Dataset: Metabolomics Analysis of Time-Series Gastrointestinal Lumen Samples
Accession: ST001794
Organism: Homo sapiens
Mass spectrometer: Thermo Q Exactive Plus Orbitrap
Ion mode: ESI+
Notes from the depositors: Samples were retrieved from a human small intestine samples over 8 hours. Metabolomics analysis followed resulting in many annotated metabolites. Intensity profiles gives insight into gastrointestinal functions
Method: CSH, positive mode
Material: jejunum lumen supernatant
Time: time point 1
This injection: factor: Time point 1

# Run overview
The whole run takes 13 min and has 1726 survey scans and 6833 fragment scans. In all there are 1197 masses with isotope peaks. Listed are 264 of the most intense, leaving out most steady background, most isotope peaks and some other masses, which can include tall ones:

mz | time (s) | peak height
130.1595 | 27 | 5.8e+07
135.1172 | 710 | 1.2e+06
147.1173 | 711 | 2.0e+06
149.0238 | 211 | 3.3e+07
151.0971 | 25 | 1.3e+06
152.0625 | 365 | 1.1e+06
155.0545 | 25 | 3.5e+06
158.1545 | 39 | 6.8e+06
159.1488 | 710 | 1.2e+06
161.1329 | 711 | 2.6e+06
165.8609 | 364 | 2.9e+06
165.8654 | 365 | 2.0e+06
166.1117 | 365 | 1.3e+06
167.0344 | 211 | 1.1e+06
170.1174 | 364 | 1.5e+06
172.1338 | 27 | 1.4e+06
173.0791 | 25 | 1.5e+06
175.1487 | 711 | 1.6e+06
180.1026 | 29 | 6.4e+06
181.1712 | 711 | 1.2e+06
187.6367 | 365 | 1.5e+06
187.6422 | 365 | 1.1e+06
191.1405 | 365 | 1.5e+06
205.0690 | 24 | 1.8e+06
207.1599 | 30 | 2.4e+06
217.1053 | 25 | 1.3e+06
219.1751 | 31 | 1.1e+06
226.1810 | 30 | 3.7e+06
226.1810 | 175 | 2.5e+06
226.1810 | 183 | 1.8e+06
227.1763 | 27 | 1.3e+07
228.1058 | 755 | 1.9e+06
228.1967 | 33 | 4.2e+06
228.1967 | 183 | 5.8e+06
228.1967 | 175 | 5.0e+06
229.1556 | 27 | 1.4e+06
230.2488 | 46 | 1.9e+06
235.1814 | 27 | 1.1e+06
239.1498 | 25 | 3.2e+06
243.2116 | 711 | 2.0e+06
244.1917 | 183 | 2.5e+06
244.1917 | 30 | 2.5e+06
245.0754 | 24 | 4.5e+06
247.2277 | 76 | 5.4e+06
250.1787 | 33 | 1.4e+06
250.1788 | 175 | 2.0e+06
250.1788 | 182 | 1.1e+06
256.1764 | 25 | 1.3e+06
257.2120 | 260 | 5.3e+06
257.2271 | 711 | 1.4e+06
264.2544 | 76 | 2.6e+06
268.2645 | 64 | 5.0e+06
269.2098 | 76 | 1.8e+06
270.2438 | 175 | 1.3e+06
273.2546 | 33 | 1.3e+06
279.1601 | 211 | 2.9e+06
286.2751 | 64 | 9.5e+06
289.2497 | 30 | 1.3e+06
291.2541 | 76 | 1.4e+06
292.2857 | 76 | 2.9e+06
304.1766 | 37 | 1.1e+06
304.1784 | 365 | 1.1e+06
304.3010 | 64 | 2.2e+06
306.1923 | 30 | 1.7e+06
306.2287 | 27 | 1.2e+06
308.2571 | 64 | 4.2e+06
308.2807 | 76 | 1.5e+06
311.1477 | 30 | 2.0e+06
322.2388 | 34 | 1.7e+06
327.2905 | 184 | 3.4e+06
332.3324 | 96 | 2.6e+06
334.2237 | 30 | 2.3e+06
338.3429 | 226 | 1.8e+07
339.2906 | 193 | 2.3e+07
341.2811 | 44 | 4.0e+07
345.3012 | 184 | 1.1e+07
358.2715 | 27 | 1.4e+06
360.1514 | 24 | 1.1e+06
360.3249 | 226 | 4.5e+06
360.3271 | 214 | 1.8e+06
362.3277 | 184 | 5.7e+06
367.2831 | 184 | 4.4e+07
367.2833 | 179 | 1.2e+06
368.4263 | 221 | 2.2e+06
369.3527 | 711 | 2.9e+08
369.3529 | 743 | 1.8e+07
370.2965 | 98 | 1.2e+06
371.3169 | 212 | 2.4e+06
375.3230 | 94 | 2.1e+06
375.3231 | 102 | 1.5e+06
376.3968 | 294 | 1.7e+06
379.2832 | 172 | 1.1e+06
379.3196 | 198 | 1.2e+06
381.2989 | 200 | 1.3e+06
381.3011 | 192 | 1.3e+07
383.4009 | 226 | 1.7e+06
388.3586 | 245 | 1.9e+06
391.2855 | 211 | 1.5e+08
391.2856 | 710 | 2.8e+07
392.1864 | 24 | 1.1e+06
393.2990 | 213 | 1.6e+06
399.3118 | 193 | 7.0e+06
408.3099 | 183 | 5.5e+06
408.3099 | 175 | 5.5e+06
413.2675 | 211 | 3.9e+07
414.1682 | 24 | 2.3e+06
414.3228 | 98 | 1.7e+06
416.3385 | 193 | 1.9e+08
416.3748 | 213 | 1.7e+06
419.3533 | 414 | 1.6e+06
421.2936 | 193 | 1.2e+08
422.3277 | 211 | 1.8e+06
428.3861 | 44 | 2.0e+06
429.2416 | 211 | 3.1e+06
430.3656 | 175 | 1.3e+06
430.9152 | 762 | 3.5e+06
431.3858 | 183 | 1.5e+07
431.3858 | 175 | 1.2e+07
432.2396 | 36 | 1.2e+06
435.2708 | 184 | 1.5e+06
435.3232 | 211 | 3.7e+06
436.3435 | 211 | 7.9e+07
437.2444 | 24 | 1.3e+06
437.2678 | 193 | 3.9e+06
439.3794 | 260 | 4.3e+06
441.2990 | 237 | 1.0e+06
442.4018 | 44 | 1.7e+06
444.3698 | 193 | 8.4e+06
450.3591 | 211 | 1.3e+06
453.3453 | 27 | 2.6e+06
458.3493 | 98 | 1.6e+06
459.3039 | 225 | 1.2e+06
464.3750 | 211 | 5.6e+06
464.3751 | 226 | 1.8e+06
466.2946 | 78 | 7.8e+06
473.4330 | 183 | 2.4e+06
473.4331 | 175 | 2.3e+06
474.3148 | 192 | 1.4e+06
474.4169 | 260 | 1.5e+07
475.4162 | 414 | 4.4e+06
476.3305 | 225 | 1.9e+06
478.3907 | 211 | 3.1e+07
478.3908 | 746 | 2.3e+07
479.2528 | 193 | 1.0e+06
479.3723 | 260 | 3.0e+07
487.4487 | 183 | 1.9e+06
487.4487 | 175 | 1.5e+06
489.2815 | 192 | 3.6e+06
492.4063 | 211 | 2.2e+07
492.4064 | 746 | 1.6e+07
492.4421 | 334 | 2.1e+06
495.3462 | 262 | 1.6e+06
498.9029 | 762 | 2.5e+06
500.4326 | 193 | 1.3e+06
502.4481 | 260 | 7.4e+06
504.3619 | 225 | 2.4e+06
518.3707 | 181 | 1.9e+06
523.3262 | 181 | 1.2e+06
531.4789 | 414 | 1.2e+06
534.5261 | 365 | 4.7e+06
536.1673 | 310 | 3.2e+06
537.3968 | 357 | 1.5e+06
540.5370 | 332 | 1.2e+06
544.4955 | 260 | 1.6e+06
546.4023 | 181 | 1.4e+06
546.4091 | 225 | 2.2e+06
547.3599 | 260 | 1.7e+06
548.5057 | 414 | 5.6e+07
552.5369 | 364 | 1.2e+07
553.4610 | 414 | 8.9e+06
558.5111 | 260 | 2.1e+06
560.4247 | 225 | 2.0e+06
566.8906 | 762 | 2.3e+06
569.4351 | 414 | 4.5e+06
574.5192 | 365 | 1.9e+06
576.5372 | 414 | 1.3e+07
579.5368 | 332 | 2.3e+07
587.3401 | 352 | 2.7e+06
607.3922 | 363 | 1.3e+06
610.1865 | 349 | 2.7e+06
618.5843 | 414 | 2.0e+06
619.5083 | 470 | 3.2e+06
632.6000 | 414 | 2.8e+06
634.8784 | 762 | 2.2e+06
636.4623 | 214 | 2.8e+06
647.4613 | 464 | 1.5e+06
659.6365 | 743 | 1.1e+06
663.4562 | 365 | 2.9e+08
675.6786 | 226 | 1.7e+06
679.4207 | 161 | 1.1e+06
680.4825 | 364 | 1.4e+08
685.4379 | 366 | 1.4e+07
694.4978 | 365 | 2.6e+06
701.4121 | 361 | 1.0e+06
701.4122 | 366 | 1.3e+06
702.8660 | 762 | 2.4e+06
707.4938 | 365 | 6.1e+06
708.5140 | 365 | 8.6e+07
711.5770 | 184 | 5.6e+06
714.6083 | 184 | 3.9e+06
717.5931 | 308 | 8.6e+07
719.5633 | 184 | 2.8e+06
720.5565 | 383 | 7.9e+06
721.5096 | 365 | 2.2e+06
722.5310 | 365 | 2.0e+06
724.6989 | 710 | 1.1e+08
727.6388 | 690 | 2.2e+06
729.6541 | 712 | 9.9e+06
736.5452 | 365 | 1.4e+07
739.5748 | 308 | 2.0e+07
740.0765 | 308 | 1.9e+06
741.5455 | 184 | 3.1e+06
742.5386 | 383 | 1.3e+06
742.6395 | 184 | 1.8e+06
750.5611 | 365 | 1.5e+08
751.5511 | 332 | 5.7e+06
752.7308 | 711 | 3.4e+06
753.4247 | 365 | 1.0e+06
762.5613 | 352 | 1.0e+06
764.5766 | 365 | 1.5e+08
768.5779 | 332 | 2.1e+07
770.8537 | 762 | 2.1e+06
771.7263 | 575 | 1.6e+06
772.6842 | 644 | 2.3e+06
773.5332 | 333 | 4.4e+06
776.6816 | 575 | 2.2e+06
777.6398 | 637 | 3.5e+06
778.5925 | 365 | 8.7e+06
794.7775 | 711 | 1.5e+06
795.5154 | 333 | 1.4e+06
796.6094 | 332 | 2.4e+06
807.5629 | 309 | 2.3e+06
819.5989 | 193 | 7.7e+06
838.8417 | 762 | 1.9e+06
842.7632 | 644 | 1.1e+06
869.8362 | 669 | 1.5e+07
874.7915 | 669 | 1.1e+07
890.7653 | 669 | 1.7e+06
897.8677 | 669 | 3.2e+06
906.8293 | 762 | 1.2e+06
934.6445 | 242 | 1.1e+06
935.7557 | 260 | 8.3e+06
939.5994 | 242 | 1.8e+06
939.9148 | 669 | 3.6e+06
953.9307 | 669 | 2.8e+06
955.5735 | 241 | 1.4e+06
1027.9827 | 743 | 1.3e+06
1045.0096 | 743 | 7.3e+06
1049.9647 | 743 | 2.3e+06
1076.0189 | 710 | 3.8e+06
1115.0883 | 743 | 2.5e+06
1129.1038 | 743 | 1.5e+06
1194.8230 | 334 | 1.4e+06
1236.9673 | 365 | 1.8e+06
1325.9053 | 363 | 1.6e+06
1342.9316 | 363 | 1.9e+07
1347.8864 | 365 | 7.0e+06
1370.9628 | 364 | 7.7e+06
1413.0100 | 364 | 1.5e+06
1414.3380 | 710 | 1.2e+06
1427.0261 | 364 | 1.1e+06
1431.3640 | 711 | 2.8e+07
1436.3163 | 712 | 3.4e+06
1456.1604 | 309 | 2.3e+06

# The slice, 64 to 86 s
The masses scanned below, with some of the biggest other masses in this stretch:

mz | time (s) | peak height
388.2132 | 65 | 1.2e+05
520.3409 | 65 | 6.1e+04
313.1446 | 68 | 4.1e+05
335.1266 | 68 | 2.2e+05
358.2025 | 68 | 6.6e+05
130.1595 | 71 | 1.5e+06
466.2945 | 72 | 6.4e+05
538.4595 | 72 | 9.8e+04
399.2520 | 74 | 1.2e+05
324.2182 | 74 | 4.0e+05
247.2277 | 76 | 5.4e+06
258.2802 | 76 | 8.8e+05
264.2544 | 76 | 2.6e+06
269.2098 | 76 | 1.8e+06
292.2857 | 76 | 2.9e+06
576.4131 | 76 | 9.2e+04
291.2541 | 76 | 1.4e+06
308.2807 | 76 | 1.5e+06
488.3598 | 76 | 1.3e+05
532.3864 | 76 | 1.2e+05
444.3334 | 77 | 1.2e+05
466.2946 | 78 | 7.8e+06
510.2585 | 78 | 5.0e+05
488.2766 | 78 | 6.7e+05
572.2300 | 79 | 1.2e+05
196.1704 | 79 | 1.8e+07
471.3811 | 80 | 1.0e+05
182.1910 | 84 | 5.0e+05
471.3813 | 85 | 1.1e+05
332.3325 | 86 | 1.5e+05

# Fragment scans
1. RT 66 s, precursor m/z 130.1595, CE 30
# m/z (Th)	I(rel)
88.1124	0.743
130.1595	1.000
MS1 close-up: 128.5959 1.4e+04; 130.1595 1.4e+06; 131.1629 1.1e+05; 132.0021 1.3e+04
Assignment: Composition C8H20N+; not identified further. Likely class: Organonitrogen compounds.
Fragment ions:
  130.1595 C8H20N+ (precursor)
  88.1124 C5H14N+ (loss of C3H6)

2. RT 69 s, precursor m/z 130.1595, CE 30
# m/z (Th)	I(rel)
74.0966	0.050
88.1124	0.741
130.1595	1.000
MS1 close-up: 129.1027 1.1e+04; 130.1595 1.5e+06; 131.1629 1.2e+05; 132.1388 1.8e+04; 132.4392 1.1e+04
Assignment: Composition C8H20N+; not identified further. Likely class: Organonitrogen compounds.
Fragment ions:
  130.1595 C8H20N+ (precursor)
  88.1124 C5H14N+ (loss of C3H6)
  74.0966 C4H12N+ (loss of C4H8)

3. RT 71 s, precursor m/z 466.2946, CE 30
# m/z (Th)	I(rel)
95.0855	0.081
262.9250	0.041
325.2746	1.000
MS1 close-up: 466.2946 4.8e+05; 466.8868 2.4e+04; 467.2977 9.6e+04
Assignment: Lipid: LPE 17:1 (C22H44NO7P, [M+H]+). The chain is known only by its carbons and double bonds.
Fragment ions:
  325.2746 C20H37O3+
  95.0855 C7H11+

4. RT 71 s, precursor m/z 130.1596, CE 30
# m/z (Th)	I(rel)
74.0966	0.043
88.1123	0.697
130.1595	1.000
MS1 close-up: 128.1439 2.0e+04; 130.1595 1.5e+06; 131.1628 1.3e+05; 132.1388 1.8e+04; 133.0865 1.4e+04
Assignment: Composition C8H20N+; not identified further. Likely class: Organonitrogen compounds.
Fragment ions:
  130.1595 C8H20N+ (precursor)
  88.1123 C5H14N+ (loss of C3H6)
  74.0966 C4H12N+ (loss of C4H8)

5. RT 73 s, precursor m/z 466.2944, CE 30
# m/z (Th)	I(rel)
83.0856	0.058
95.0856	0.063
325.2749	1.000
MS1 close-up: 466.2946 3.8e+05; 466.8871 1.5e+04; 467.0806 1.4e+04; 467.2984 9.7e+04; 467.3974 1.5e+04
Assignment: Fragments are those of a lysophosphatidylethanolamine. Mass fits LPE 17:1, C22H44NO7P, as [M+H]+. The chain is known only by its carbons and double bonds.
Fragment ions:
  325.2749 C20H37O3+
  95.0856 C7H11+
  83.0856 C6H11+

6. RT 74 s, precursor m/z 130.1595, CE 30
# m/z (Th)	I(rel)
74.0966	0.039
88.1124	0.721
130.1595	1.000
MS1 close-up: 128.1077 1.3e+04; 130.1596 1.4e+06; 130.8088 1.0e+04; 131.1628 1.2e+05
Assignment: Composition C8H20N+; not identified further. Likely class: Organonitrogen compounds.
Fragment ions:
  130.1595 C8H20N+ (precursor)
  88.1124 C5H14N+ (loss of C3H6)
  74.0966 C4H12N+ (loss of C4H8)

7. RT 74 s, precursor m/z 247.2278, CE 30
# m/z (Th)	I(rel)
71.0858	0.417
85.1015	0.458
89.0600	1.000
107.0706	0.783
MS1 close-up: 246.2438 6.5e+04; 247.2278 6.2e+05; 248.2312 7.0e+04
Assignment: Composition C14H31O3+; not identified further. Likely class: Organooxygen compounds.
Fragment ions:
  107.0706 C4H11O3+
  85.1015 C6H13+
  71.0858 C5H11+

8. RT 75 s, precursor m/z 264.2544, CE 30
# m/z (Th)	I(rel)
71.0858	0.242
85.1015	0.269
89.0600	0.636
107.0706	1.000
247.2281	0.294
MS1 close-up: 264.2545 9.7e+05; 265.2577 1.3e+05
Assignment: Appears at about the same time as scan 7, and the two masses fit one molecule, C14H30O3, as [M+H]+ there and [M+NH4]+ here. So this ion is probably C14H34NO3+.
Fragment ions:
  247.2281 C14H31O3+ (loss of NH3)
  107.0706 C4H11O3+
  85.1015 C6H13+
  71.0858 C5H11+
Possible structures for C14H30O3 [M+NH4]+ (probability):
  0.42 2-(2-decoxyethoxy)ethanol, CCCCCCCCCCOCCOCCO
  0.05 2-[2-(8-methylnonoxy)ethoxy]ethanol, CC(C)CCCCCCCOCCOCCO
  0.04 2-[2-(3-methylnonoxy)ethoxy]ethanol, CCCCCCC(C)CCOCCOCCO
  0.03 2-[2-(7-methylnonoxy)ethoxy]ethanol, CCC(C)CCCCCCOCCOCCO
  0.46 not listed

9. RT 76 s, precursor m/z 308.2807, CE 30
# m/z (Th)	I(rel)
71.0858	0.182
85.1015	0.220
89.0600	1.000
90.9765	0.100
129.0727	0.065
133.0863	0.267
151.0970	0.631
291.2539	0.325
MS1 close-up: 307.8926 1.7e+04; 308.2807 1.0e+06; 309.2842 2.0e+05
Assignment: Likely formula C16H34O4 ([M+NH4]+, ion C16H38NO4+). Likely class: Organooxygen compounds.
Fragment ions:
  291.2539 C16H35O4+ (loss of NH3)
  151.0970 C6H15O4+
  85.1015 C6H13+
  71.0858 C5H11+
Possible structures for C16H34O4 [M+NH4]+ (probability):
  0.49 2-[2-(2-decoxyethoxy)ethoxy]ethanol, CCCCCCCCCCOCCOCCOCCO
  0.14 2-[2-[2-(8-methylnonoxy)ethoxy]ethoxy]ethanol, CC(C)CCCCCCCOCCOCCOCCO
  0.06 2-[2-[2-(3-methylnonoxy)ethoxy]ethoxy]ethanol, CCCCCCC(C)CCOCCOCCOCCO
  0.04 2-[2-[2-(7-methylnonoxy)ethoxy]ethoxy]ethanol, CCC(C)CCCCCCOCCOCCOCCO
  0.27 not listed

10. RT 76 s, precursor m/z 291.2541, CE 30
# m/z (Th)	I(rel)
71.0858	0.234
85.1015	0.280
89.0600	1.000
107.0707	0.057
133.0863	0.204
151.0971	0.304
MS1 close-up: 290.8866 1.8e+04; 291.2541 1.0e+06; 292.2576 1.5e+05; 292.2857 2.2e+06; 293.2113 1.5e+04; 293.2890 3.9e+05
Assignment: Comes out with scan 9, and together they fit one molecule, C16H34O4, as [M+NH4]+ there and [M+H]+ here. So this ion is probably C16H35O4+.
Fragment ions:
  151.0971 C6H15O4+
  107.0707 C4H11O3+
  85.1015 C6H13+
  71.0858 C5H11+

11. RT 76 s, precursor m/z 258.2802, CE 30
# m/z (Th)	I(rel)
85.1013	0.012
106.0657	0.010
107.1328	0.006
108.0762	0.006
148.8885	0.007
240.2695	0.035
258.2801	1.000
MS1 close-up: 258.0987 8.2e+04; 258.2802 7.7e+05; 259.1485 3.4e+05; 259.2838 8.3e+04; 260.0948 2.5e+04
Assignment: Composition C16H36NO+; not identified further.
Fragment ions:
  258.2801 C16H36NO+ (precursor)
  240.2695 C16H34N+ (loss of H2O)
  85.1013 C6H13+

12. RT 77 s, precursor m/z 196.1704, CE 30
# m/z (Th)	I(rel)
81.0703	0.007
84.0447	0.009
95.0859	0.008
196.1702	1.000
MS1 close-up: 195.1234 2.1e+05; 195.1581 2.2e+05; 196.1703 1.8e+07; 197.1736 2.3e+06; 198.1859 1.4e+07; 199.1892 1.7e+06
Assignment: Composition C12H22NO+; not identified further.
Fragment ions:
  196.1702 C12H22NO+ (precursor)
  95.0859 C7H11+
  84.0447 C4H6NO+
  81.0703 C6H9+

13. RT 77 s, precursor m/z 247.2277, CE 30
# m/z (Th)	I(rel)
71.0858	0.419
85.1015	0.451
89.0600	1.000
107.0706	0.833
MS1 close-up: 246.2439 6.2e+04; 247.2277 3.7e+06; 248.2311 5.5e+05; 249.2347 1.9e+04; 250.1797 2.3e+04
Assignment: Elutes with scan 8, and together they fit one molecule, C14H30O3, as [M+NH4]+ there and [M+H]+ here. So this ion is probably C14H31O3+.
Fragment ions:
  107.0706 C4H11O3+
  85.1015 C6H13+
  71.0858 C5H11+

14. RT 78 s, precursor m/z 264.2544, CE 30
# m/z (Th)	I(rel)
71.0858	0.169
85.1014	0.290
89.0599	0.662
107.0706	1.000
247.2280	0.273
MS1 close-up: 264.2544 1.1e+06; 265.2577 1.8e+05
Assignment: Comes out with scan 7, and the two masses fit one molecule, C14H30O3, as [M+H]+ there and [M+NH4]+ here. So this ion is probably C14H34NO3+.
Fragment ions:
  247.2280 C14H31O3+ (loss of NH3)
  107.0706 C4H11O3+
  85.1014 C6H13+
  71.0858 C5H11+
Possible structures for C14H30O3 [M+NH4]+ (probability):
  0.30 2-(2-decoxyethoxy)ethanol, CCCCCCCCCCOCCOCCO
  0.07 2-[2-(8-methylnonoxy)ethoxy]ethanol, CC(C)CCCCCCCOCCOCCO
  0.63 not listed

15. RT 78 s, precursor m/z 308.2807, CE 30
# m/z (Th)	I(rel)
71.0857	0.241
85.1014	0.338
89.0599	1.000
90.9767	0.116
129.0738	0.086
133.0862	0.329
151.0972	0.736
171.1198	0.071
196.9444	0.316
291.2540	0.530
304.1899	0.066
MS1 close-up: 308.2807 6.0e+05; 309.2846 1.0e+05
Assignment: Likely formula C16H34O4 ([M+NH4]+, ion C16H38NO4+). Likely class: Organooxygen compounds.
Fragment ions:
  291.2540 C16H35O4+ (loss of NH3)
  151.0972 C6H15O4+
  85.1014 C6H13+
  71.0857 C5H11+
Possible structures for C16H34O4 [M+NH4]+ (probability):
  0.49 2-[2-(2-decoxyethoxy)ethoxy]ethanol, CCCCCCCCCCOCCOCCOCCO
  0.14 2-[2-[2-(8-methylnonoxy)ethoxy]ethoxy]ethanol, CC(C)CCCCCCCOCCOCCOCCO
  0.06 2-[2-[2-(3-methylnonoxy)ethoxy]ethoxy]ethanol, CCCCCCC(C)CCOCCOCCOCCO
  0.04 2-[2-[2-(7-methylnonoxy)ethoxy]ethoxy]ethanol, CCC(C)CCCCCCOCCOCCOCCO
  0.27 not listed

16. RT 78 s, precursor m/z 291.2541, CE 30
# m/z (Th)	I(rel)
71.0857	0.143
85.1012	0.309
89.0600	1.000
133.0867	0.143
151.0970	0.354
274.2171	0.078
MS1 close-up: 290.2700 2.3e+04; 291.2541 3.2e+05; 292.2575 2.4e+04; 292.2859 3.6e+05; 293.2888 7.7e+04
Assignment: Elutes with scan 9, and the two masses fit one molecule, C16H34O4, as [M+NH4]+ there and [M+H]+ here. That would make the ion C16H35O4+.
Fragment ions:
  151.0970 C6H15O4+
  85.1012 C6H13+
  71.0857 C5H11+

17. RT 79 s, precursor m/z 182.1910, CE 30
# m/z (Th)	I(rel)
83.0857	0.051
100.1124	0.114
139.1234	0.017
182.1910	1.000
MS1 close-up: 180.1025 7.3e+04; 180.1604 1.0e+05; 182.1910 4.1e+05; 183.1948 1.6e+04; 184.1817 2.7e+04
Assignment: Composition C12H24N+; not identified further.
Fragment ions:
  182.1910 C12H24N+ (precursor)
  100.1124 C6H14N+ (loss of C6H10)
  83.0857 C6H11+ (loss of C6H13N)

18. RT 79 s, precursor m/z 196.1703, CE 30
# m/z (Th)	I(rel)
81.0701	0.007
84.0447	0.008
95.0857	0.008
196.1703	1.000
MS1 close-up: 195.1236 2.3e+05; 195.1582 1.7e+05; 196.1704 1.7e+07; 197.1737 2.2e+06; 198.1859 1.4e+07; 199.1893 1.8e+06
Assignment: Composition C12H22NO+; not identified further.
Fragment ions:
  196.1703 C12H22NO+ (precursor)
  95.0857 C7H11+
  84.0447 C4H6NO+
  81.0701 C6H9+

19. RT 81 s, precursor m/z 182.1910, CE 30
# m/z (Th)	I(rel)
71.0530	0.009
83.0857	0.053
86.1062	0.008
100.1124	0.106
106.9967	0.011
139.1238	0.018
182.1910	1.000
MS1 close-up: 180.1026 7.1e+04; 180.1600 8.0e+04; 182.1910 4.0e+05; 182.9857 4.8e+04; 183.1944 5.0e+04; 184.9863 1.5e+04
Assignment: Composition C12H24N+; not identified further.
Fragment ions:
  182.1910 C12H24N+ (precursor)
  100.1124 C6H14N+ (loss of C6H10)
  83.0857 C6H11+ (loss of C6H13N)

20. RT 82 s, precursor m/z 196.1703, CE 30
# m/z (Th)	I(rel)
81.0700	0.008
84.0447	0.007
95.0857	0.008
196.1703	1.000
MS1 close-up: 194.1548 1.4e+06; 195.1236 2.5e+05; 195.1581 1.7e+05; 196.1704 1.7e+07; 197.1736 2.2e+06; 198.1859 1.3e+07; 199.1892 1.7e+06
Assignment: Composition C12H22NO+; not identified further.
Fragment ions:
  196.1703 C12H22NO+ (precursor)
  95.0857 C7H11+
  84.0447 C4H6NO+
  81.0700 C6H9+

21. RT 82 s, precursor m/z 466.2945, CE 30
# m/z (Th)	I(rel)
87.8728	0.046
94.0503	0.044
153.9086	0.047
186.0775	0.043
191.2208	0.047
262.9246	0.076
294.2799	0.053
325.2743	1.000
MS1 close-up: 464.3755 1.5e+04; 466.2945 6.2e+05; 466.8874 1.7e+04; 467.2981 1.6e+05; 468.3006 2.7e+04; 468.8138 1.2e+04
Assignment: LPE 17:1, C22H44NO7P, [M+H]+; lysophosphatidylethanolamine by its class-specific fragments. Double-bond position and branching are not determined.
Fragment ions:
  325.2743 C20H37O3+
  294.2799 C19H36NO+
  186.0775 C8H12NO4+
  94.0503 C2H8NO3+

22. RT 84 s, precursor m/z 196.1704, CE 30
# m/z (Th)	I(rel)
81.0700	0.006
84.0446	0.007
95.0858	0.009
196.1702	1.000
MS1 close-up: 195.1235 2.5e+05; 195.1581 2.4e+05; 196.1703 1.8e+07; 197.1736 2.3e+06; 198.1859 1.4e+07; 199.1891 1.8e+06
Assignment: Composition C12H22NO+; not identified further.
Fragment ions:
  196.1702 C12H22NO+ (precursor)
  95.0858 C7H11+
  84.0446 C4H6NO+
  81.0700 C6H9+

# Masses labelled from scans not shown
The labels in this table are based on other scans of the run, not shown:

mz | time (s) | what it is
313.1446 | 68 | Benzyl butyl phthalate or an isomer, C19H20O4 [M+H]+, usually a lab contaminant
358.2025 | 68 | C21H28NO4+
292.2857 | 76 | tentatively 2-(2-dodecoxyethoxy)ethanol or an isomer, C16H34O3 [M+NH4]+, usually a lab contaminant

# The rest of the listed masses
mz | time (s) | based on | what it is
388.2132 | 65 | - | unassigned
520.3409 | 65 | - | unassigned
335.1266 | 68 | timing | probably [M+Na]+ of the molecule that gives 313.1446 (Benzyl butyl phthalate or an isomer), usually a lab contaminant
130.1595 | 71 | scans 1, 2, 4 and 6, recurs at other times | C8H20N+ (perhaps background, or a peak's tail)
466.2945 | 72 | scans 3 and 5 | LPE 17:1, C22H44NO7P [M+H]+
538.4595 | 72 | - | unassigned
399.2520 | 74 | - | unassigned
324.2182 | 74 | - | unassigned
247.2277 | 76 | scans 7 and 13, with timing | probably [M+H]+ of the molecule that gives 264.2544 (C14H30O3)
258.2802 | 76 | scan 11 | C16H36NO+
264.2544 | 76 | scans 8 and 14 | probably C14H30O3 [M+NH4]+
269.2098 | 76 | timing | probably [M+Na]+ of the molecule that gives 264.2544 (C14H30O3)
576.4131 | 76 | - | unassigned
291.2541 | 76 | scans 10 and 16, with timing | probably [M+H]+ of the molecule that gives 308.2807 (C16H34O4)
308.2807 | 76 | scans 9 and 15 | probably C16H34O4 [M+NH4]+
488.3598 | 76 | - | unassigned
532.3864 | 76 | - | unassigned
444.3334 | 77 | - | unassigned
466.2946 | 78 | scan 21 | LPE 17:1, C22H44NO7P [M+H]+
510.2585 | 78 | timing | probably [M+2Na-H]+ of the molecule that gives 466.2946 (LPE 17:1)
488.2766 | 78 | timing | probably [M+Na]+ of the molecule that gives 466.2946 (LPE 17:1)
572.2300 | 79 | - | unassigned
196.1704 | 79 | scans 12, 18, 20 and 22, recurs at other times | C12H22NO+ (perhaps background, or a peak's tail)
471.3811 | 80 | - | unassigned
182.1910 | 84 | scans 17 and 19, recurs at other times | C12H24N+ (perhaps background, or a peak's tail)
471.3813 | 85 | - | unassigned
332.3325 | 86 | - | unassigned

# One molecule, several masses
- At 68 s, 2 masses probably come from one molecule, Benzyl butyl phthalate or an isomer (C19H20O4), usually a lab contaminant: 313.1446 [M+H]+ and 335.1266 [M+Na]+.
- At 76 s, 3 masses probably come from one molecule, C14H30O3: 264.2544 [M+NH4]+, 247.2277 [M+H]+ and 269.2098 [M+Na]+.
- At 76 s, 2 masses probably come from one molecule, C16H34O4: 308.2807 [M+NH4]+ and 291.2541 [M+H]+.
- At 78 s, 3 masses probably come from one molecule, LPE 17:1 (C22H44NO7P): 466.2946 [M+H]+, 488.2766 [M+Na]+ and 510.2585 [M+2Na-H]+.